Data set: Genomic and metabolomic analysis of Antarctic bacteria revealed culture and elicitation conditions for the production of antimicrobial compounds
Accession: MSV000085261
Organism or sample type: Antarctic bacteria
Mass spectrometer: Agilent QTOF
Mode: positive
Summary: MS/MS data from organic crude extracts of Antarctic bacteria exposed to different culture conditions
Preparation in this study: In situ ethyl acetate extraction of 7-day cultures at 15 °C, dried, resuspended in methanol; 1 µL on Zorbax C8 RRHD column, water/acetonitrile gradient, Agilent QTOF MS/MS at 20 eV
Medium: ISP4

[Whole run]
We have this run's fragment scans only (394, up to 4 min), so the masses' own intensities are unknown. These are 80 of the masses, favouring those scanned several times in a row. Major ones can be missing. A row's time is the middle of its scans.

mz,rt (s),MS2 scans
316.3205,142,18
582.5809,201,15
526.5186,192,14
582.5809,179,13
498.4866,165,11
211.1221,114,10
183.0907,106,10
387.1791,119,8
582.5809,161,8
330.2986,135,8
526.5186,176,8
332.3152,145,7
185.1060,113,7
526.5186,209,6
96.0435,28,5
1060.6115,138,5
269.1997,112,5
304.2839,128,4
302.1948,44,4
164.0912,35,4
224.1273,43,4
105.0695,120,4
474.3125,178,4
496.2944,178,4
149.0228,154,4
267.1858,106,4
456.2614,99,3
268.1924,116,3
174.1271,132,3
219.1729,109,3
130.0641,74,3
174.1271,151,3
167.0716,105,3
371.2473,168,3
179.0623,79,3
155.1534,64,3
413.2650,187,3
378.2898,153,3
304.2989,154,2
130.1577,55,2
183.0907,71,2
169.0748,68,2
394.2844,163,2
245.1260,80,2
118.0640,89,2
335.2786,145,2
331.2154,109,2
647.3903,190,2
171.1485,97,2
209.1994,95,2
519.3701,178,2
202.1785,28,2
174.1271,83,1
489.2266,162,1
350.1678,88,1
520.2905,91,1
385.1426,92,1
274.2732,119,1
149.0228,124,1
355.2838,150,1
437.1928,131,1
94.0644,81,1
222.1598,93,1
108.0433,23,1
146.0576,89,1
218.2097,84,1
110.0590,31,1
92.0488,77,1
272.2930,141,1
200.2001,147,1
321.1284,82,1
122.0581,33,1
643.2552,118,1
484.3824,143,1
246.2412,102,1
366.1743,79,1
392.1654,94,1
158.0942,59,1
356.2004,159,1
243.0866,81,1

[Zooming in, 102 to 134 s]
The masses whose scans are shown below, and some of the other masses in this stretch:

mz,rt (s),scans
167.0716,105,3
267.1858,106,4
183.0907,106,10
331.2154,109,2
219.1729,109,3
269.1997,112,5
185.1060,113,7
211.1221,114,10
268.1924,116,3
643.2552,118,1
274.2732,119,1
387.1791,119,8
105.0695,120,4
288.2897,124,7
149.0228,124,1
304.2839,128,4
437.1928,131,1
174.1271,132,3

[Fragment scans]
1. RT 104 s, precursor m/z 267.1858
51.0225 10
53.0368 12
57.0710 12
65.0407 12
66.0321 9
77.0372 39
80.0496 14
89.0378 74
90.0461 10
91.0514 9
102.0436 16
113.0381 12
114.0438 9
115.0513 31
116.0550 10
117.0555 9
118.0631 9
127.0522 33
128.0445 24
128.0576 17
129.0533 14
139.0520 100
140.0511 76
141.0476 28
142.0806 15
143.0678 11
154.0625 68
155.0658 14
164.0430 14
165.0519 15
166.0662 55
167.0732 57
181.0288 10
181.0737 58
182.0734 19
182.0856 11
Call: Probably not a sample metabolite as such: calcium adduct ion, CaC14H29NO+. Estimated probability 0.55.

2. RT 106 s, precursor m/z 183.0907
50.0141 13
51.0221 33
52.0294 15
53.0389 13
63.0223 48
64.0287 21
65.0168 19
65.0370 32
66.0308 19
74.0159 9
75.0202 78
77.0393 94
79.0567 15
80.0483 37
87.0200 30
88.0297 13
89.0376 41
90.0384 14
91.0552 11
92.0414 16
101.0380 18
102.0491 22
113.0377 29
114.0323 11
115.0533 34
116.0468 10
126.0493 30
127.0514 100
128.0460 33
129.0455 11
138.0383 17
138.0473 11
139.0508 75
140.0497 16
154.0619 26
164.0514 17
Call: Composition C12H11N2+; not identified further. A better scan would help confirm this. Much of the strong signal is not assigned to this ion.

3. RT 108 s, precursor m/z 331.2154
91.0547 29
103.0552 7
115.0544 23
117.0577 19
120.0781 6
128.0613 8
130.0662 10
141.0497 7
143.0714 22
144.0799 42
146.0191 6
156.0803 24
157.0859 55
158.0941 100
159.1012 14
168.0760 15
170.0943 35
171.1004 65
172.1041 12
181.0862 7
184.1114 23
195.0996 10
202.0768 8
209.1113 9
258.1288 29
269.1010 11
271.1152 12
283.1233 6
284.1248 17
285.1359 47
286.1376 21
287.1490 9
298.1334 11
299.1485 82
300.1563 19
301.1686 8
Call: Best ion formula, uncertain: C23H27N2+. Much of the strong signal is not assigned to this ion.

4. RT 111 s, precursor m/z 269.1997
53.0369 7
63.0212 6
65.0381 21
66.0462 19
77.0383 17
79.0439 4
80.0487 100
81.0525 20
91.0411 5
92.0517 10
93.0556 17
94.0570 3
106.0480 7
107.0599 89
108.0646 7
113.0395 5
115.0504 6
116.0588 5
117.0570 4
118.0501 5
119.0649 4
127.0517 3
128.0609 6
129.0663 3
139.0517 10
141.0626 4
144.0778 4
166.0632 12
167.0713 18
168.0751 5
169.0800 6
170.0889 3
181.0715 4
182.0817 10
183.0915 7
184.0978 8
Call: [M+H]+ of C18H24N2, probably 6PPD, CC(C)CC(C)Nc1ccc(Nc2ccccc2)cc1. Estimated probability 0.89. Class: Organonitrogen compounds.
Peaks: m/z 53.0369 C4H5+ | m/z 63.0212 C5H3+ | m/z 65.0381 C5H5+ | m/z 77.0383 C6H5+ phenyl | m/z 80.0487 C5H6N+ loss of C13H19N | m/z 107.0599 C6H7N2+ loss of C12H18 | m/z 113.0395 C9H5+ loss of C9H20N2 | m/z 183.0915 C12H11N2+ loss of C6H14
Structure candidates for C18H24N2 [M+H]+, most likely first: 6PPD, CC(C)CC(C)Nc1ccc(Nc2ccccc2)cc1, p=89% | 4-N-hexan-2-yl-1-N-phenylbenzene-1,4-diamine, CCCCC(C)Nc1ccc(Nc2ccccc2)cc1, p=4% | none of these, p=7%

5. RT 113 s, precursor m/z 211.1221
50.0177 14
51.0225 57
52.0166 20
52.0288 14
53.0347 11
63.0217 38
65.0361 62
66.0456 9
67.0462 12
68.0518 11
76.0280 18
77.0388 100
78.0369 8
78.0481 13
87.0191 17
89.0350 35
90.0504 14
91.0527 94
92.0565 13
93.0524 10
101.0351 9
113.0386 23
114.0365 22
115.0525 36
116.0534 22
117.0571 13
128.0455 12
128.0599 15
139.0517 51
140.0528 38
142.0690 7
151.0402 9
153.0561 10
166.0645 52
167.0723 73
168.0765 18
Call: Ion C14H15N2+, likely [M+H]+ of C14H14N2; structure open. Estimated probability 0.86.
Peaks: m/z 51.0225 C4H3+ loss of C10H12N2 | m/z 52.0166 C3H2N+ loss of C11H13N | m/z 63.0217 C5H3+ loss of C9H12N2 | m/z 77.0388 C6H5+ loss of C8H10N2 | m/z 91.0527 C7H7+ loss of C7H8N2 | m/z 113.0386 C9H5+ loss of C5H10N2 | m/z 115.0525 C9H7+ loss of C5H8N2 | m/z 166.0645 C12H8N+ loss of C2H7N
Structure candidates for C14H14N2 [M+H]+, most likely first: N,N-diphenylaziridin-1-amine, c1ccc(N(c2ccccc2)N2CC2)cc1, p=7% | 2-ethenyl-1,1-diphenylhydrazine, C=CNN(c1ccccc1)c1ccccc1, p=5% | none of these, p=88%

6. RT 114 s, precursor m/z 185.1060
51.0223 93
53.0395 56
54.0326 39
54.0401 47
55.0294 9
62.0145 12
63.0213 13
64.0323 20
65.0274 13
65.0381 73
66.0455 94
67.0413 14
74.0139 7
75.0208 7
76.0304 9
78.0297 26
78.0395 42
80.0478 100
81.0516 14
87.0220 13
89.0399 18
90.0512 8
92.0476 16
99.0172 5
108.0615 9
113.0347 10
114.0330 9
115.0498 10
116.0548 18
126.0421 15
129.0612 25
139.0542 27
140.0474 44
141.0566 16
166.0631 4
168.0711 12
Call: Ion C12H13N2+, likely [M+H]+ of C12H12N2; structure open. Estimated probability 0.96.
Peaks: m/z 51.0223 C4H3+ loss of C8H10N2 | m/z 53.0395 C4H5+ loss of C8H8N2 | m/z 54.0326 C3H4N+ loss of C9H9N | m/z 55.0294 C2H3N2+ loss of C10H10 | m/z 63.0213 C5H3+ loss of C7H10N2 | m/z 65.0381 C5H5+ loss of C7H8N2 | m/z 80.0478 C5H6N+ loss of C7H7N | m/z 89.0399 C7H5+ loss of C5H8N2 | m/z 92.0476 C6H6N+ loss of C6H7N | m/z 139.0542 C11H7+ loss of CH6N2 | m/z 140.0474 C10H6N+ loss of C2H7N

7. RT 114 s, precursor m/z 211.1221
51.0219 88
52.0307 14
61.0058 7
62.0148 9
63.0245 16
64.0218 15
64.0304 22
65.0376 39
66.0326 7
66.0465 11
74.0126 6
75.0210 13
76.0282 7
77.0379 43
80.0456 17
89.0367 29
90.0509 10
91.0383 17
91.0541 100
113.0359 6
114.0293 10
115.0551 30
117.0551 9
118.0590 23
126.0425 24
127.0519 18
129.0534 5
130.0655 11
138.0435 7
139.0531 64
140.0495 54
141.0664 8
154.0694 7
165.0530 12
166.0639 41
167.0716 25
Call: Ion C14H15N2+, likely [M+H]+ of C14H14N2; structure open. Estimated probability 0.86.
Peaks: m/z 51.0219 C4H3+ loss of C10H12N2 | m/z 65.0376 C5H5+ loss of C9H10N2 | m/z 77.0379 C6H5+ loss of C8H10N2 | m/z 89.0367 C7H5+ loss of C7H10N2 | m/z 91.0541 C7H7+ loss of C7H8N2 | m/z 115.0551 C9H7+ loss of C5H8N2 | m/z 130.0655 C9H8N+ loss of C5H7N | m/z 139.0531 C11H7+ loss of C3H8N2 | m/z 140.0495 C10H6N+ loss of C4H9N | m/z 166.0639 C12H8N+ loss of C2H7N
Structure candidates for C14H14N2 [M+H]+, most likely first: N,N-diphenylaziridin-1-amine, c1ccc(N(c2ccccc2)N2CC2)cc1, p=7% | 2-ethenyl-1,1-diphenylhydrazine, C=CNN(c1ccccc1)c1ccccc1, p=5% | none of these, p=88%

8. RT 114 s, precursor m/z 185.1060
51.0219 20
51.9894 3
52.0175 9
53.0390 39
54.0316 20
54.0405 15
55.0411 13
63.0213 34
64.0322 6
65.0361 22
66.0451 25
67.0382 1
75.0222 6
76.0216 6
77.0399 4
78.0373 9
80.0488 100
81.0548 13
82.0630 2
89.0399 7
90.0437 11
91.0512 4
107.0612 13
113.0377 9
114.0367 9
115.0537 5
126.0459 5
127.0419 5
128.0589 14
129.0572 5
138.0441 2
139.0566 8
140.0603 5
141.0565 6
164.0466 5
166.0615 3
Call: Ion C12H13N2+, likely [M+H]+ of C12H12N2; structure open. Estimated probability 0.96.
Peaks: m/z 51.0219 C4H3+ loss of C8H10N2 | m/z 52.0175 C3H2N+ loss of C9H11N | m/z 53.0390 C4H5+ loss of C8H8N2 | m/z 63.0213 C5H3+ loss of C7H10N2 | m/z 77.0399 C6H5+ loss of C6H8N2 | m/z 80.0488 C5H6N+ loss of C7H7N | m/z 89.0399 C7H5+ loss of C5H8N2 | m/z 107.0612 C6H7N2+ loss of C6H6 | m/z 113.0377 C9H5+ loss of C3H8N2 | m/z 115.0537 C9H7+ loss of C3H6N2

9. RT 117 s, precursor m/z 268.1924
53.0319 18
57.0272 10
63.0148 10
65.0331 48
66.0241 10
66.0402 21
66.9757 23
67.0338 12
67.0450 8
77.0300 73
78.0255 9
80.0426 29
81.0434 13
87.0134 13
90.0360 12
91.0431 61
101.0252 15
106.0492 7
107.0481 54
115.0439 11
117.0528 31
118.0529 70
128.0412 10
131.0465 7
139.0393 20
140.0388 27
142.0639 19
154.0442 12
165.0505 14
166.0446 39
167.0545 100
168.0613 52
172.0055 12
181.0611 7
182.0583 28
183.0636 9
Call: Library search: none. No formula scored well. Fragments with one fitting formula: 106.0492 C3H8NO3+.

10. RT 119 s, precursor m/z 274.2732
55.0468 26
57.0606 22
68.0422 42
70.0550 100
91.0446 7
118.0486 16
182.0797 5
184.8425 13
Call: Composition C16H36NO2+; not identified further. A better scan would help confirm this. Much of the strong signal is not assigned to this ion.

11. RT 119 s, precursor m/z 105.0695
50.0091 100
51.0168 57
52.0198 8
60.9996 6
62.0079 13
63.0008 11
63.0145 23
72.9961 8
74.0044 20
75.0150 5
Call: Composition C8H9+; not identified further. Much of the strong signal is not assigned to this ion.

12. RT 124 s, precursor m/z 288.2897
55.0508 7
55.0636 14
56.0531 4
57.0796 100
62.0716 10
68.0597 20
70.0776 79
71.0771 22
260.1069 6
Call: Best ion formula, uncertain: C17H38NO2+. A better scan would help confirm this. Much of the strong signal is not assigned to this ion.

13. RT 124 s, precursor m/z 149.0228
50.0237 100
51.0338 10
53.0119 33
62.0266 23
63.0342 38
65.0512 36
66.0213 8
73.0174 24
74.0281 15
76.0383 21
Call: Best ion formula, uncertain: C8H5O3+. Much of the strong signal is not assigned to this ion.

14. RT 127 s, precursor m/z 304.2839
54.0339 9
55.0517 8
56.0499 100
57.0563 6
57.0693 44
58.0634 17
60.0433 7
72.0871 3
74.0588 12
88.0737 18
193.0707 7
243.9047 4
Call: Ion C17H38NO3+, likely [M+H]+ of C17H37NO3; structure open. Estimated probability 0.76.
Peaks: m/z 54.0339 C3H4N+ | m/z 56.0499 C3H6N+ | m/z 57.0693 C4H9+ | m/z 58.0634 C3H8N+ | m/z 60.0433 C2H6NO+ | m/z 74.0588 C3H8NO+
Structure candidates for C17H37NO3 [M+H]+, most likely first: N,N-bis(2-hydroxyethyl)tridecan-1-amine oxide, CCCCCCCCCCCCC[N+]([O-])(CCO)CCO, p=12% | CCCCCCCCCCCC[N+]([O-])(CCO)CCCO (in silico), p=3% | none of these, p=85%

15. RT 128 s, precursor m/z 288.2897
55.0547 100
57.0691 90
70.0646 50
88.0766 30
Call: Ion C17H38NO2+, likely [M+H]+ of C17H37NO2; structure open. Estimated probability 0.90.
Peaks: m/z 55.0547 C4H7+ | m/z 57.0691 C4H9+ | m/z 70.0646 C4H8N+ | m/z 88.0766 C4H10NO+
Structure candidates, most likely first: 2-[3-ethylundecyl(2-hydroxyethyl)amino]ethanol, CCCCCCCCC(CC)CCN(CCO)CCO as [M+H]+, p=37% | Methyl hexadecanoate, CCCCCCCCCCCCCCCC(=O)OC as [M+NH4]+, p=9% | none of these, p=54%

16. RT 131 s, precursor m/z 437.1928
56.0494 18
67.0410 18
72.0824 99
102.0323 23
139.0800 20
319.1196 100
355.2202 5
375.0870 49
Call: Best ion formula, uncertain: C24H30NaO6+. A better scan would help confirm this. Much of the strong signal is not assigned to this ion.

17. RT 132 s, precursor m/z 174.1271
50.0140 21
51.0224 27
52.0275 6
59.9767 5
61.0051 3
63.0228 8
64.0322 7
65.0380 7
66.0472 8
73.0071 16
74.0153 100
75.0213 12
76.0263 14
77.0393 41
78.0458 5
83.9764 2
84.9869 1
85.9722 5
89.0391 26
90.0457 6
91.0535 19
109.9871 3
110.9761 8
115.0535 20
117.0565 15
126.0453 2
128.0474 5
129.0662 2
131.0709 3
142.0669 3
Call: [M+H]+ of C12H15N. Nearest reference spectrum 2,2,4-Trimethyl-1,2-dihydroquinoline, c1cccc2c1C(C)=CC(C)(C)N2; the fit is partial, so an isomer is as likely. (Quinolines and derivatives).
Peaks: m/z 51.0224 C4H3+ loss of C8H13N | m/z 63.0228 C5H3+ loss of C7H13N | m/z 65.0380 C5H5+ loss of C7H11N | m/z 77.0393 C6H5+ loss of C6H11N | m/z 89.0391 C7H5+ loss of C5H11N | m/z 91.0535 C7H7+ loss of C5H9N | m/z 115.0535 C9H7+ loss of C3H9N

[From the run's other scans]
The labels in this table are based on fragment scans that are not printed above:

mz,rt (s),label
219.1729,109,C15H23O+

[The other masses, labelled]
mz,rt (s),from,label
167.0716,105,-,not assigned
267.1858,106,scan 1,probably a calcium adduct ion
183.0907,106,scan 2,probably C12H11N2+ (the spectrum may be mixed)
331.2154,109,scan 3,tentatively C23H27N2+ (the spectrum may be mixed)
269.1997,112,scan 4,"likely 6PPD, C18H24N2 [M+H]+, usually a lab contaminant"
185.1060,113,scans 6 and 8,probably C12H12N2 [M+H]+
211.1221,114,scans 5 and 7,probably C14H14N2 [M+H]+
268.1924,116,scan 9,not assigned
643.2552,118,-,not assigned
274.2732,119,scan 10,probably C16H36NO2+ (the spectrum may be mixed)
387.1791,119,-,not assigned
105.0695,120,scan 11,probably C8H9+ (the spectrum may be mixed)
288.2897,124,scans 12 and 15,probably C17H37NO2 [M+H]+
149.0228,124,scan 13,tentatively C8H5O3+ (the spectrum may be mixed)
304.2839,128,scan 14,probably C17H37NO3 [M+H]+
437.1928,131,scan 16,tentatively C24H30NaO6+ (the spectrum may be mixed)
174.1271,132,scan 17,"tentatively 2,2,4-Trimethyl-1,2-dihydroquinoline or an isomer, C12H15N [M+H]+, usually a lab contaminant"